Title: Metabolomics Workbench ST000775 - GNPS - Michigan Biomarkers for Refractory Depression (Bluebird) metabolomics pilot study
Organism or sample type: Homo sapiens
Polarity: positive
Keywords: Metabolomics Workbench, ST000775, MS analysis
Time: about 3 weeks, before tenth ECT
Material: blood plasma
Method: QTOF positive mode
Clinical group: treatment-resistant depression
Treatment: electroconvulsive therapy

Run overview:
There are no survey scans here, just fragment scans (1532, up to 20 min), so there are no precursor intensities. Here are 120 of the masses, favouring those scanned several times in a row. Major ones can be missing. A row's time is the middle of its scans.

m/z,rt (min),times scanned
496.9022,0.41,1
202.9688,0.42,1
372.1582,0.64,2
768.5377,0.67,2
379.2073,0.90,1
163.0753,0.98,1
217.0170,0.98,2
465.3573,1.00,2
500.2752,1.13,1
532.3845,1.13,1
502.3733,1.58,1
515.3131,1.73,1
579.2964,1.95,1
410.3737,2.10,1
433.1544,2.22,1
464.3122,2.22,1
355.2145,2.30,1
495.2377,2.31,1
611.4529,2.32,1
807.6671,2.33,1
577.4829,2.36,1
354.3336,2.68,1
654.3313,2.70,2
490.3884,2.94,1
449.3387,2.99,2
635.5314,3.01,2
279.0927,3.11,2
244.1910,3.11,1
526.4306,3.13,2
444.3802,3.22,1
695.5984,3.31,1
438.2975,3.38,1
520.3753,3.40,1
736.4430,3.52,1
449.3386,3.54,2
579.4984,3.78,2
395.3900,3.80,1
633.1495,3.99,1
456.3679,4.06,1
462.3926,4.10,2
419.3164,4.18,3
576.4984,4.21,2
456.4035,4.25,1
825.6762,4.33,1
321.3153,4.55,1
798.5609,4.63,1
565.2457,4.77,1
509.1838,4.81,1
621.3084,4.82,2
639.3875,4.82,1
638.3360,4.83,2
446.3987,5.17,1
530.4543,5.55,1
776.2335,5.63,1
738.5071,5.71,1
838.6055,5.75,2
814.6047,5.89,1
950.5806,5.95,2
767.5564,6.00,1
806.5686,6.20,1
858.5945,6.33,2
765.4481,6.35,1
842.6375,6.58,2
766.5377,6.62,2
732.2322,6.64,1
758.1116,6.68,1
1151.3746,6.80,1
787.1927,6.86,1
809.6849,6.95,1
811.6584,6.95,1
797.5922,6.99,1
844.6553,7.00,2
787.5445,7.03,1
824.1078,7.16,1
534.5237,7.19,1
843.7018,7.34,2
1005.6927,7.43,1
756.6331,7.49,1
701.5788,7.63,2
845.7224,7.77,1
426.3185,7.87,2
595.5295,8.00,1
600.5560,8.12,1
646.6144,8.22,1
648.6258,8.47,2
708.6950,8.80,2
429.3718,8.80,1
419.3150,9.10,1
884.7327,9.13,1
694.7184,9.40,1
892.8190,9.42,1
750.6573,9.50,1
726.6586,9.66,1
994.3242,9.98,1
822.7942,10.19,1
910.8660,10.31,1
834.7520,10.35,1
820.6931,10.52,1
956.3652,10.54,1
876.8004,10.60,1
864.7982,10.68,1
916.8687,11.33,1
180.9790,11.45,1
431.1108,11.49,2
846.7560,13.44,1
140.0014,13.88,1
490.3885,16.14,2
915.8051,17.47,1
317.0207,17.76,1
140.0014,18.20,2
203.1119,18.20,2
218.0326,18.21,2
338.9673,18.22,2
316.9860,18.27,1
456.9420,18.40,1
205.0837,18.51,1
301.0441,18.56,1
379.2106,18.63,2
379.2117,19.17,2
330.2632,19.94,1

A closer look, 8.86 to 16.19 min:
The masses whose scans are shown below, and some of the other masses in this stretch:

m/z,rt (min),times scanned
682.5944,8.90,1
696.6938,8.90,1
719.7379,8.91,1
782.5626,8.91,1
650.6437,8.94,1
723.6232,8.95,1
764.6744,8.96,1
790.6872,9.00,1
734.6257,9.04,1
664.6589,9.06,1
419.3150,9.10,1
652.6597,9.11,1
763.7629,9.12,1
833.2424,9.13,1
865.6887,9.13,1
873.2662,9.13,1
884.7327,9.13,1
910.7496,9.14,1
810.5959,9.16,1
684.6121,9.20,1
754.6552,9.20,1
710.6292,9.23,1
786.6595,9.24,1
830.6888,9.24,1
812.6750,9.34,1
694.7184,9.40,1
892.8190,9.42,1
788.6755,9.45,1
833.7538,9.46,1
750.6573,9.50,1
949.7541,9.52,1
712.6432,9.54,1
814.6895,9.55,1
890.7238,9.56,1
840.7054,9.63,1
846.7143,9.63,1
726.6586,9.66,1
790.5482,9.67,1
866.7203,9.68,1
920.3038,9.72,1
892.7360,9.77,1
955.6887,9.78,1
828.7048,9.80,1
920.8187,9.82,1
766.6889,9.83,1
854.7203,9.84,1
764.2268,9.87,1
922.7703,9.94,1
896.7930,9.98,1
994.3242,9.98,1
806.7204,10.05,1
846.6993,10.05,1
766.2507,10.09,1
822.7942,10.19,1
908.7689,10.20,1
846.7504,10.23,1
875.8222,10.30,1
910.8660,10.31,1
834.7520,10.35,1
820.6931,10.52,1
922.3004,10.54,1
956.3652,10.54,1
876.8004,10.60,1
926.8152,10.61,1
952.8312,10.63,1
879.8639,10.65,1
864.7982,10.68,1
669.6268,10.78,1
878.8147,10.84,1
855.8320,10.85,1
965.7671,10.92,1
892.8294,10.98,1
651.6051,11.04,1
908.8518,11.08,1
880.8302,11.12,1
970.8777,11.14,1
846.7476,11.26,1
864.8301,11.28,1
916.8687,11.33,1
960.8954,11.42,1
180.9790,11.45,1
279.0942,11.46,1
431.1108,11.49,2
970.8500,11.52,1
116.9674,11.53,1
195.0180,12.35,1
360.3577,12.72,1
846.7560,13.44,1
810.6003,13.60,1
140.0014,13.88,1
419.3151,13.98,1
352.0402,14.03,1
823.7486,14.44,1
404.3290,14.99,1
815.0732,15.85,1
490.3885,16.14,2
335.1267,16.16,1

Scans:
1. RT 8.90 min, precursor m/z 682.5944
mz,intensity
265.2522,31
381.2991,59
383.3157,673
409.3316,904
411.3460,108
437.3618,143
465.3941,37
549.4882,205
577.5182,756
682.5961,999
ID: Lipid: TG 38:1 (C41H76O6, [M+NH4]+). Sum composition; the individual chains are not resolved.
Peak formulas, by exact mass:
  381.2991 = C23H41O4+
  383.3157 = C23H43O4+
  409.3316 = C25H45O4+
  411.3460 = C25H47O4+
  437.3618 = C27H49O4+
  465.3941 = C29H53O4+
  549.4882 = C35H65O4+
  577.5182 = C37H69O4+
  682.5961 = C41H80NO6+ precursor

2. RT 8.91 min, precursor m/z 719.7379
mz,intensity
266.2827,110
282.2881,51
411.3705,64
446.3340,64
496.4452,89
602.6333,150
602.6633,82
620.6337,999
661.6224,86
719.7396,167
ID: Formula candidates: C47H95N2O2+ 0.28.

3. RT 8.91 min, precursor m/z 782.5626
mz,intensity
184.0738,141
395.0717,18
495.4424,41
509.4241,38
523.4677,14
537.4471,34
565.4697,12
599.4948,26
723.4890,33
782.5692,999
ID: Ion formula probably C42H82NNaO8P+. Estimated probability 0.71.
Peak formulas, by exact mass:
  495.4424 = C31H59O4+
  782.5692 = C42H82NNaO8P+ precursor

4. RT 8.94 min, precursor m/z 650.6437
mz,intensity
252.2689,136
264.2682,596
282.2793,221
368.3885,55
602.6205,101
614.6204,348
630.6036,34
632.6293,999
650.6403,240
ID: Cer 18:1;O2/24:0, C42H83NO3, [M+H]+; ceramide by its class-specific fragments. Double-bond positions are not determined.
Peak formulas, by exact mass:
  252.2689 = C17H34N+
  264.2682 = C18H34N+
  282.2793 = C18H36NO+
  368.3885 = C24H50NO+
  602.6205 = C41H80NO+ (CH4O2 lost)
  614.6204 = C42H80NO+ (2 H2O lost)
  650.6403 = C42H84NO3+ precursor

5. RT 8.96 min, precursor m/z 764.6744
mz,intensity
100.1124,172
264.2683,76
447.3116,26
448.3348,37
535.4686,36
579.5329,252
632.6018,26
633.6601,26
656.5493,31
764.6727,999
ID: Ion formula probably C47H90NO6+. Estimated probability 0.54.
Peak formulas, by exact mass:
  264.2683 = C18H34N+
  579.5329 = C37H71O4+
  632.6018 = C41H78NO3+
  764.6727 = C47H90NO6+ precursor

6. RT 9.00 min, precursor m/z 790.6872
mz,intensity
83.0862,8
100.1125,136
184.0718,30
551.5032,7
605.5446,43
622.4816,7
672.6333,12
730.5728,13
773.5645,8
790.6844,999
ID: Low-mass fragments fit 100.1125 C6H14N+, 83.0862 C6H11+.

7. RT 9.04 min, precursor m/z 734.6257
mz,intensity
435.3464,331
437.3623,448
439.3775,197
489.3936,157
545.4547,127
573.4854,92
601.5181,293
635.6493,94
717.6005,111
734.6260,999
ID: triacylglycerol; TG 42:3; C45H80O6; [M+NH4]+.
Peak formulas, by exact mass:
  435.3464 = C27H47O4+
  437.3623 = C27H49O4+
  439.3775 = C27H51O4+
  489.3936 = C31H53O4+
  545.4547 = C35H61O4+
  573.4854 = C37H65O4+
  601.5181 = C39H69O4+
  717.6005 = C45H81O6+ (NH3 lost)
  734.6260 = C45H84NO6+ precursor

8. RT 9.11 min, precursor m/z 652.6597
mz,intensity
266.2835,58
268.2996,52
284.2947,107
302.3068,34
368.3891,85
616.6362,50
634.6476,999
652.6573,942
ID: Cer 42:0;O2, C42H85NO3, [M+H]+ (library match). Sum composition; the individual chains are not resolved. Class: ceramide.
Peak formulas, by exact mass:
  266.2835 = C18H36N+
  268.2996 = C18H38N+
  284.2947 = C18H38NO+
  302.3068 = C18H40NO2+
  368.3891 = C24H50NO+
  616.6362 = C42H82NO+ (2 H2O lost)
  634.6476 = C42H84NO2+ (H2O lost)
  652.6573 = C42H86NO3+ precursor

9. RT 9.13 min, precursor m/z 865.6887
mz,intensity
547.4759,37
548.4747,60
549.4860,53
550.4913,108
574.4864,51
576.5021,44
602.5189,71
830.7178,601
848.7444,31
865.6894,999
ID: Ion formula C53H94NaO7+; adduct and structure open. Another ion of the same compound would help confirm this.

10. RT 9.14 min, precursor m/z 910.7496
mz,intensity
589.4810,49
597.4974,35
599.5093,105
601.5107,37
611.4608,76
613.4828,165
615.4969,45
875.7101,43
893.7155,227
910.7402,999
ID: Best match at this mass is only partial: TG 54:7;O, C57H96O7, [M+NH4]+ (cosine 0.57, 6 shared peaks). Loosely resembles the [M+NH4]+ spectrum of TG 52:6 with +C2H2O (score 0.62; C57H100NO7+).

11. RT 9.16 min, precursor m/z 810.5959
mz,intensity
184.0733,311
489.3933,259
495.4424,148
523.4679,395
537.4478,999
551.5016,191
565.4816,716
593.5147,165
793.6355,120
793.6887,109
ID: Ion formula probably C46H85NO8P+. Estimated probability 0.76. Class: Glycerophospholipids.
Peak formulas, by exact mass:
  184.0733 = C5H15NO4P+
  489.3933 = C31H53O4+
  495.4424 = C31H59O4+
  551.5016 = C35H67O4+
  565.4816 = C35H65O5+
  593.5147 = C37H69O5+

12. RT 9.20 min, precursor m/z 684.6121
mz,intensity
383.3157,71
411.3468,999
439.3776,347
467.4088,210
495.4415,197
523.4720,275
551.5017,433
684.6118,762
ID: [M+NH4]+ of TG 38:0, C41H78O6 (rule-based lipid annotation).
Peak formulas, by exact mass:
  383.3157 = C23H43O4+
  411.3468 = C25H47O4+
  439.3776 = C27H51O4+
  467.4088 = C29H55O4+
  495.4415 = C31H59O4+
  523.4720 = C33H63O4+
  551.5017 = C35H67O4+
  684.6118 = C41H82NO6+ precursor

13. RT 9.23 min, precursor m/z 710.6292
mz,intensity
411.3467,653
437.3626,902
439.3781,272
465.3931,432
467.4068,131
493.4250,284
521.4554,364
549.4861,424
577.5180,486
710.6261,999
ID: Level 3: TG 40:1 | C43H80O6 | [M+NH4]+. Only the total of carbons and double bonds is known.
Peak formulas, by exact mass:
  411.3467 = C25H47O4+
  437.3626 = C27H49O4+
  439.3781 = C27H51O4+
  465.3931 = C29H53O4+
  467.4068 = C29H55O4+
  493.4250 = C31H57O4+
  521.4554 = C33H61O4+
  549.4861 = C35H65O4+
  577.5180 = C37H69O4+
  710.6261 = C43H84NO6+ precursor

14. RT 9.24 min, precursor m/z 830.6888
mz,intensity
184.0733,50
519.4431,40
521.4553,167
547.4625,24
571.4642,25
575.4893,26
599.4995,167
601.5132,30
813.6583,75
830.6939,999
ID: Unknown.

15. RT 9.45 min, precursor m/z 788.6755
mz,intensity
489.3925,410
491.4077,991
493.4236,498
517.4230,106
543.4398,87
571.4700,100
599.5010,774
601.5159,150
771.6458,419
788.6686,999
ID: triacylglycerol; TG 46:4; C49H86O6; [M+NH4]+.
Peak formulas, by exact mass:
  489.3925 = C31H53O4+
  491.4077 = C31H55O4+
  493.4236 = C31H57O4+
  517.4230 = C33H57O4+
  543.4398 = C35H59O4+
  571.4700 = C37H63O4+
  599.5010 = C39H67O4+
  601.5159 = C39H69O4+
  771.6458 = C49H87O6+ (NH3 lost)
  788.6686 = C49H90NO6+ precursor

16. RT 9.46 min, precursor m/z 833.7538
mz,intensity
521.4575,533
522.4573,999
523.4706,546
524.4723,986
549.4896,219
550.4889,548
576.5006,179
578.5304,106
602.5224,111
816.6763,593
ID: Ion formula probably C53H101O6+.

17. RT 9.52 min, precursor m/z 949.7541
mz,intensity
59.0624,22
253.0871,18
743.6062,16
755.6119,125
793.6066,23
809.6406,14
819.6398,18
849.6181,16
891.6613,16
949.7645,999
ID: Ion formula probably C59H101N2O7+. Another ion of the same compound would help confirm this.

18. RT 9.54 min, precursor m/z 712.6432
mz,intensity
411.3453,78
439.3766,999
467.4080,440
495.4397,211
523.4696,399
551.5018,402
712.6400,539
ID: [M+NH4]+ of TG 40:0, C43H82O6 (rule-based lipid annotation). Sum composition; the individual chains are not resolved.
Peak formulas, by exact mass:
  411.3453 = C25H47O4+
  439.3766 = C27H51O4+
  467.4080 = C29H55O4+
  495.4397 = C31H59O4+
  523.4696 = C33H63O4+
  551.5018 = C35H67O4+
  712.6400 = C43H86NO6+ precursor

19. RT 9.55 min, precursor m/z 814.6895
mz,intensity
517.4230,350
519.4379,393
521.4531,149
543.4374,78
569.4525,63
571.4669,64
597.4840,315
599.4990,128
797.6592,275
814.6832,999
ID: Lipid: TG 48:5 (C51H88O6, [M+NH4]+).
Peak formulas, by exact mass:
  517.4230 = C33H57O4+
  519.4379 = C33H59O4+
  814.6832 = C51H92NO6+ precursor

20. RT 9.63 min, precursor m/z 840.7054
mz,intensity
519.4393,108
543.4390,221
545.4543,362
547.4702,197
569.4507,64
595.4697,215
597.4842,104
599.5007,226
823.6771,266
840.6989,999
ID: triacylglycerol; TG 50:6; C53H90O6; [M+NH4]+.
Peak formulas, by exact mass:
  519.4393 = C33H59O4+
  543.4390 = C35H59O4+
  545.4543 = C35H61O4+
  547.4702 = C35H63O4+
  595.4697 = C39H63O4+
  599.5007 = C39H67O4+
  823.6771 = C53H91O6+ (NH3 lost)
  840.6989 = C53H94NO6+ precursor

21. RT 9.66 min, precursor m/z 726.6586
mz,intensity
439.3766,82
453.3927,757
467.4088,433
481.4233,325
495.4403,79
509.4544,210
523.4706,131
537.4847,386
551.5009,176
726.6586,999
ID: Lipid: TG 41:0 (C44H84O6, [M+NH4]+). Sum composition; the individual chains are not resolved.
Peak formulas, by exact mass:
  439.3766 = C27H51O4+
  453.3927 = C28H53O4+
  467.4088 = C29H55O4+
  481.4233 = C30H57O4+
  495.4403 = C31H59O4+
  509.4544 = C32H61O4+
  523.4706 = C33H63O4+
  537.4847 = C34H65O4+
  551.5009 = C35H67O4+
  726.6586 = C44H88NO6+ precursor

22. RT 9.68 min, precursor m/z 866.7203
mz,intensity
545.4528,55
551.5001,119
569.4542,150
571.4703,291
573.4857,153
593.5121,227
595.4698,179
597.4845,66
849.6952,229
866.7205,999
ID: Level 3: TG 52:7 | C55H92O6 | [M+NH4]+. Only the total of carbons and double bonds is known.
Peak formulas, by exact mass:
  569.4542 = C37H61O4+
  571.4703 = C37H63O4+
  573.4857 = C37H65O4+
  593.5121 = C37H69O5+
  595.4698 = C39H63O4+
  597.4845 = C39H65O4+
  849.6952 = C55H93O6+ (NH3 lost)
  866.7205 = C55H96NO6+ precursor

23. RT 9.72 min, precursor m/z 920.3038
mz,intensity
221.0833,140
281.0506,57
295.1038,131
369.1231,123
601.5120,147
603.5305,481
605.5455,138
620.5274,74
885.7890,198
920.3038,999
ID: Likely siloxane background ion. A better scan would help confirm this. Estimated probability 0.90.

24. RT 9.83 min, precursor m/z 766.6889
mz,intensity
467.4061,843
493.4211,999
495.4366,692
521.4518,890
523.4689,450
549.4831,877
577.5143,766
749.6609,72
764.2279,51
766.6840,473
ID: Level 3: TG 44:1 | C47H88O6 | [M+NH4]+. Only the total of carbons and double bonds is known.

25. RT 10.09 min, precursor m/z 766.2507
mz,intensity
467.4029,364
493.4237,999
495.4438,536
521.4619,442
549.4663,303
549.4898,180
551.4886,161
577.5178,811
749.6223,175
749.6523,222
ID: Unknown.

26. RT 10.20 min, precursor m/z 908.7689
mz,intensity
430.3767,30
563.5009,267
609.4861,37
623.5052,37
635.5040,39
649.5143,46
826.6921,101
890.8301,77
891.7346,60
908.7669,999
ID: Ion formula probably C58H102NO6+. Estimated probability 0.83.
Peak formulas, by exact mass:
  563.5009 = C36H67O4+
  609.4861 = C40H65O4+
  623.5052 = C41H67O4+
  635.5040 = C42H67O4+
  826.6921 = C52H92NO6+ (C6H10 lost)
  908.7669 = C58H102NO6+ precursor

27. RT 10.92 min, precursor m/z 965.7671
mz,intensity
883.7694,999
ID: Ion formula probably C56H106N2O8P+.

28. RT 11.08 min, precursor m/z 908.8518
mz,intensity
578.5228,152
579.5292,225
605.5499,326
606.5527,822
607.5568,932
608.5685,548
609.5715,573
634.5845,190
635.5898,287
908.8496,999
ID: Ion formula C57H112NO6+; adduct and structure open. The selected precursor is its M+2 isotope peak.

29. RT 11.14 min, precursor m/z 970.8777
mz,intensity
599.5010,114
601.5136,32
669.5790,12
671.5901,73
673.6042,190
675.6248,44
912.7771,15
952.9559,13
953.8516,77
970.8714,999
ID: Mass differences fit NH3 to 953.8516. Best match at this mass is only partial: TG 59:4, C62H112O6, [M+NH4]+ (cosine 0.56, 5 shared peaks).

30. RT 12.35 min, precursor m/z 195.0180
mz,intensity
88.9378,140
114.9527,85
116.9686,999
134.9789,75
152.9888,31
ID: Likely inorganic or metal-containing ion. Estimated probability 0.80.

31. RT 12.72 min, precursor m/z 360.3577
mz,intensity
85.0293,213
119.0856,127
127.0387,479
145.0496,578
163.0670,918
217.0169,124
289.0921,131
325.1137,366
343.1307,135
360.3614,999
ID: Low-mass fragments fit 119.0856 C9H11+, 85.0293 C4H5O2+.

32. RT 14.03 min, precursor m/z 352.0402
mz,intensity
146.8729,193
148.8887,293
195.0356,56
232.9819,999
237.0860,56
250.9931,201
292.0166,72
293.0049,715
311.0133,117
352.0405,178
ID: Formula candidates: C13H10N3O9+ 0.33; C14H14N3O4S2+ 0.14.

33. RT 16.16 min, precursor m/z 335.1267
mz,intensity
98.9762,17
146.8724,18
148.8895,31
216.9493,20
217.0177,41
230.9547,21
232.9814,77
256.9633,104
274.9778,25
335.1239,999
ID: Ion formula probably C19H20NaO4+. Another ion of the same compound would help confirm this.

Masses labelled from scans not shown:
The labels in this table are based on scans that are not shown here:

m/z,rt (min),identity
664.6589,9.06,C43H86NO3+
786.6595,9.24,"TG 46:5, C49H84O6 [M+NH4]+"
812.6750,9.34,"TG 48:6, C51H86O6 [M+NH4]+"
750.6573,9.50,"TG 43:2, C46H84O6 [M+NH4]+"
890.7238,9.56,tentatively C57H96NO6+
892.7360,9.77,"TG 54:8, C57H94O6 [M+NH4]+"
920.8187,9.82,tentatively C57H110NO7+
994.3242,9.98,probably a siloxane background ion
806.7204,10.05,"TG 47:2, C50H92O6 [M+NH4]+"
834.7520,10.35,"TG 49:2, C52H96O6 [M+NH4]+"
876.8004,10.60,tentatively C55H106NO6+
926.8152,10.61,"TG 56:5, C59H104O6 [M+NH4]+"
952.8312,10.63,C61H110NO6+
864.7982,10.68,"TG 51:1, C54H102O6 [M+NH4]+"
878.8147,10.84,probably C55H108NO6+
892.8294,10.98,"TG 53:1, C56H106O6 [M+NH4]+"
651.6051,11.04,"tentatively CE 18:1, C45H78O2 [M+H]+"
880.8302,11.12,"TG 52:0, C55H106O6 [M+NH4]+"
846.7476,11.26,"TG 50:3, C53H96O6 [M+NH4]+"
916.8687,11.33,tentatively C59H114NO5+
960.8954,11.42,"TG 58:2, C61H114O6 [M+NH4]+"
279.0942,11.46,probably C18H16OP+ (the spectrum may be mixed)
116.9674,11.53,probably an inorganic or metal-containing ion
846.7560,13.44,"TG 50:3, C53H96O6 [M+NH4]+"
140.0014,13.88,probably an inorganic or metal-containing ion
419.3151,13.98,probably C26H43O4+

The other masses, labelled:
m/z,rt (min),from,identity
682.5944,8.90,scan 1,"TG 38:1, C41H76O6 [M+NH4]+"
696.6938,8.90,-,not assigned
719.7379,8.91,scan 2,not assigned
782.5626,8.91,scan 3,tentatively C42H82NNaO8P+
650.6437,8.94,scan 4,"Cer 18:1;O2/24:0, C42H83NO3 [M+H]+"
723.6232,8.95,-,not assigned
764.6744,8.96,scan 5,tentatively C47H90NO6+
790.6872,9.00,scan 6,not assigned
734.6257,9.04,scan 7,"TG 42:3, C45H80O6 [M+NH4]+"
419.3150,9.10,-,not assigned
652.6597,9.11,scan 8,"putatively Cer 42:0;O2, C42H85NO3 [M+H]+"
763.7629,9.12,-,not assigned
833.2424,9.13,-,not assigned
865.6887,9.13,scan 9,probably C53H94NaO7+
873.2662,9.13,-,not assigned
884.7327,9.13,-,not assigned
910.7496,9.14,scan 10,not assigned
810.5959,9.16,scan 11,tentatively C46H85NO8P+
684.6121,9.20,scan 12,"TG 38:0, C41H78O6 [M+NH4]+"
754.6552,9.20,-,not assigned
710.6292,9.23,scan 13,"TG 40:1, C43H80O6 [M+NH4]+"
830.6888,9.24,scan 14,not assigned
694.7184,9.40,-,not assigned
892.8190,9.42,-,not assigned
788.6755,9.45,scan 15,"TG 46:4, C49H86O6 [M+NH4]+"
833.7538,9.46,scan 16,tentatively C53H101O6+
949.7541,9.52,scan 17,tentatively C59H101N2O7+
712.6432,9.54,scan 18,"TG 40:0, C43H82O6 [M+NH4]+"
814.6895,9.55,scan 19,"TG 48:5, C51H88O6 [M+NH4]+"
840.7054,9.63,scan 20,"TG 50:6, C53H90O6 [M+NH4]+"
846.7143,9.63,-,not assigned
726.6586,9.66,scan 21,"TG 41:0, C44H84O6 [M+NH4]+"
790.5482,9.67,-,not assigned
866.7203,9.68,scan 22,"TG 52:7, C55H92O6 [M+NH4]+"
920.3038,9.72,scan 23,probably a siloxane background ion
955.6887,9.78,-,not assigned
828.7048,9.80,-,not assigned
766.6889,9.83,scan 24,"TG 44:1, C47H88O6 [M+NH4]+"
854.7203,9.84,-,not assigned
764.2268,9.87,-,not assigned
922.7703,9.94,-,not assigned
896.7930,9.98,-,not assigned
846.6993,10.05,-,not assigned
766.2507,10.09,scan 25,not assigned
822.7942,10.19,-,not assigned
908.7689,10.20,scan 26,tentatively C58H102NO6+
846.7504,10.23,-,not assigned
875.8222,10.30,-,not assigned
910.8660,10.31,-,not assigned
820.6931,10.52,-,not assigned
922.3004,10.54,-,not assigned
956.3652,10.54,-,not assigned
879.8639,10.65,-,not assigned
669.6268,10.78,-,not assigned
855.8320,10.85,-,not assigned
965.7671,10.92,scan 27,tentatively C56H106N2O8P+
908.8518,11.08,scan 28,perhaps an isotope peak of C57H112NO6+
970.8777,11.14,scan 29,not assigned
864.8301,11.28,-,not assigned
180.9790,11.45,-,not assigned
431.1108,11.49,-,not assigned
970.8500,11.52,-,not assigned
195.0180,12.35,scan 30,probably an inorganic or metal-containing ion
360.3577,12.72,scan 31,not assigned
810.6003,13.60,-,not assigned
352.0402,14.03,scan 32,not assigned
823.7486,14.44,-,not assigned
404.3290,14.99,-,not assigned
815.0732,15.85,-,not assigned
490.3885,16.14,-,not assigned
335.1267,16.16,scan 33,tentatively C19H20NaO4+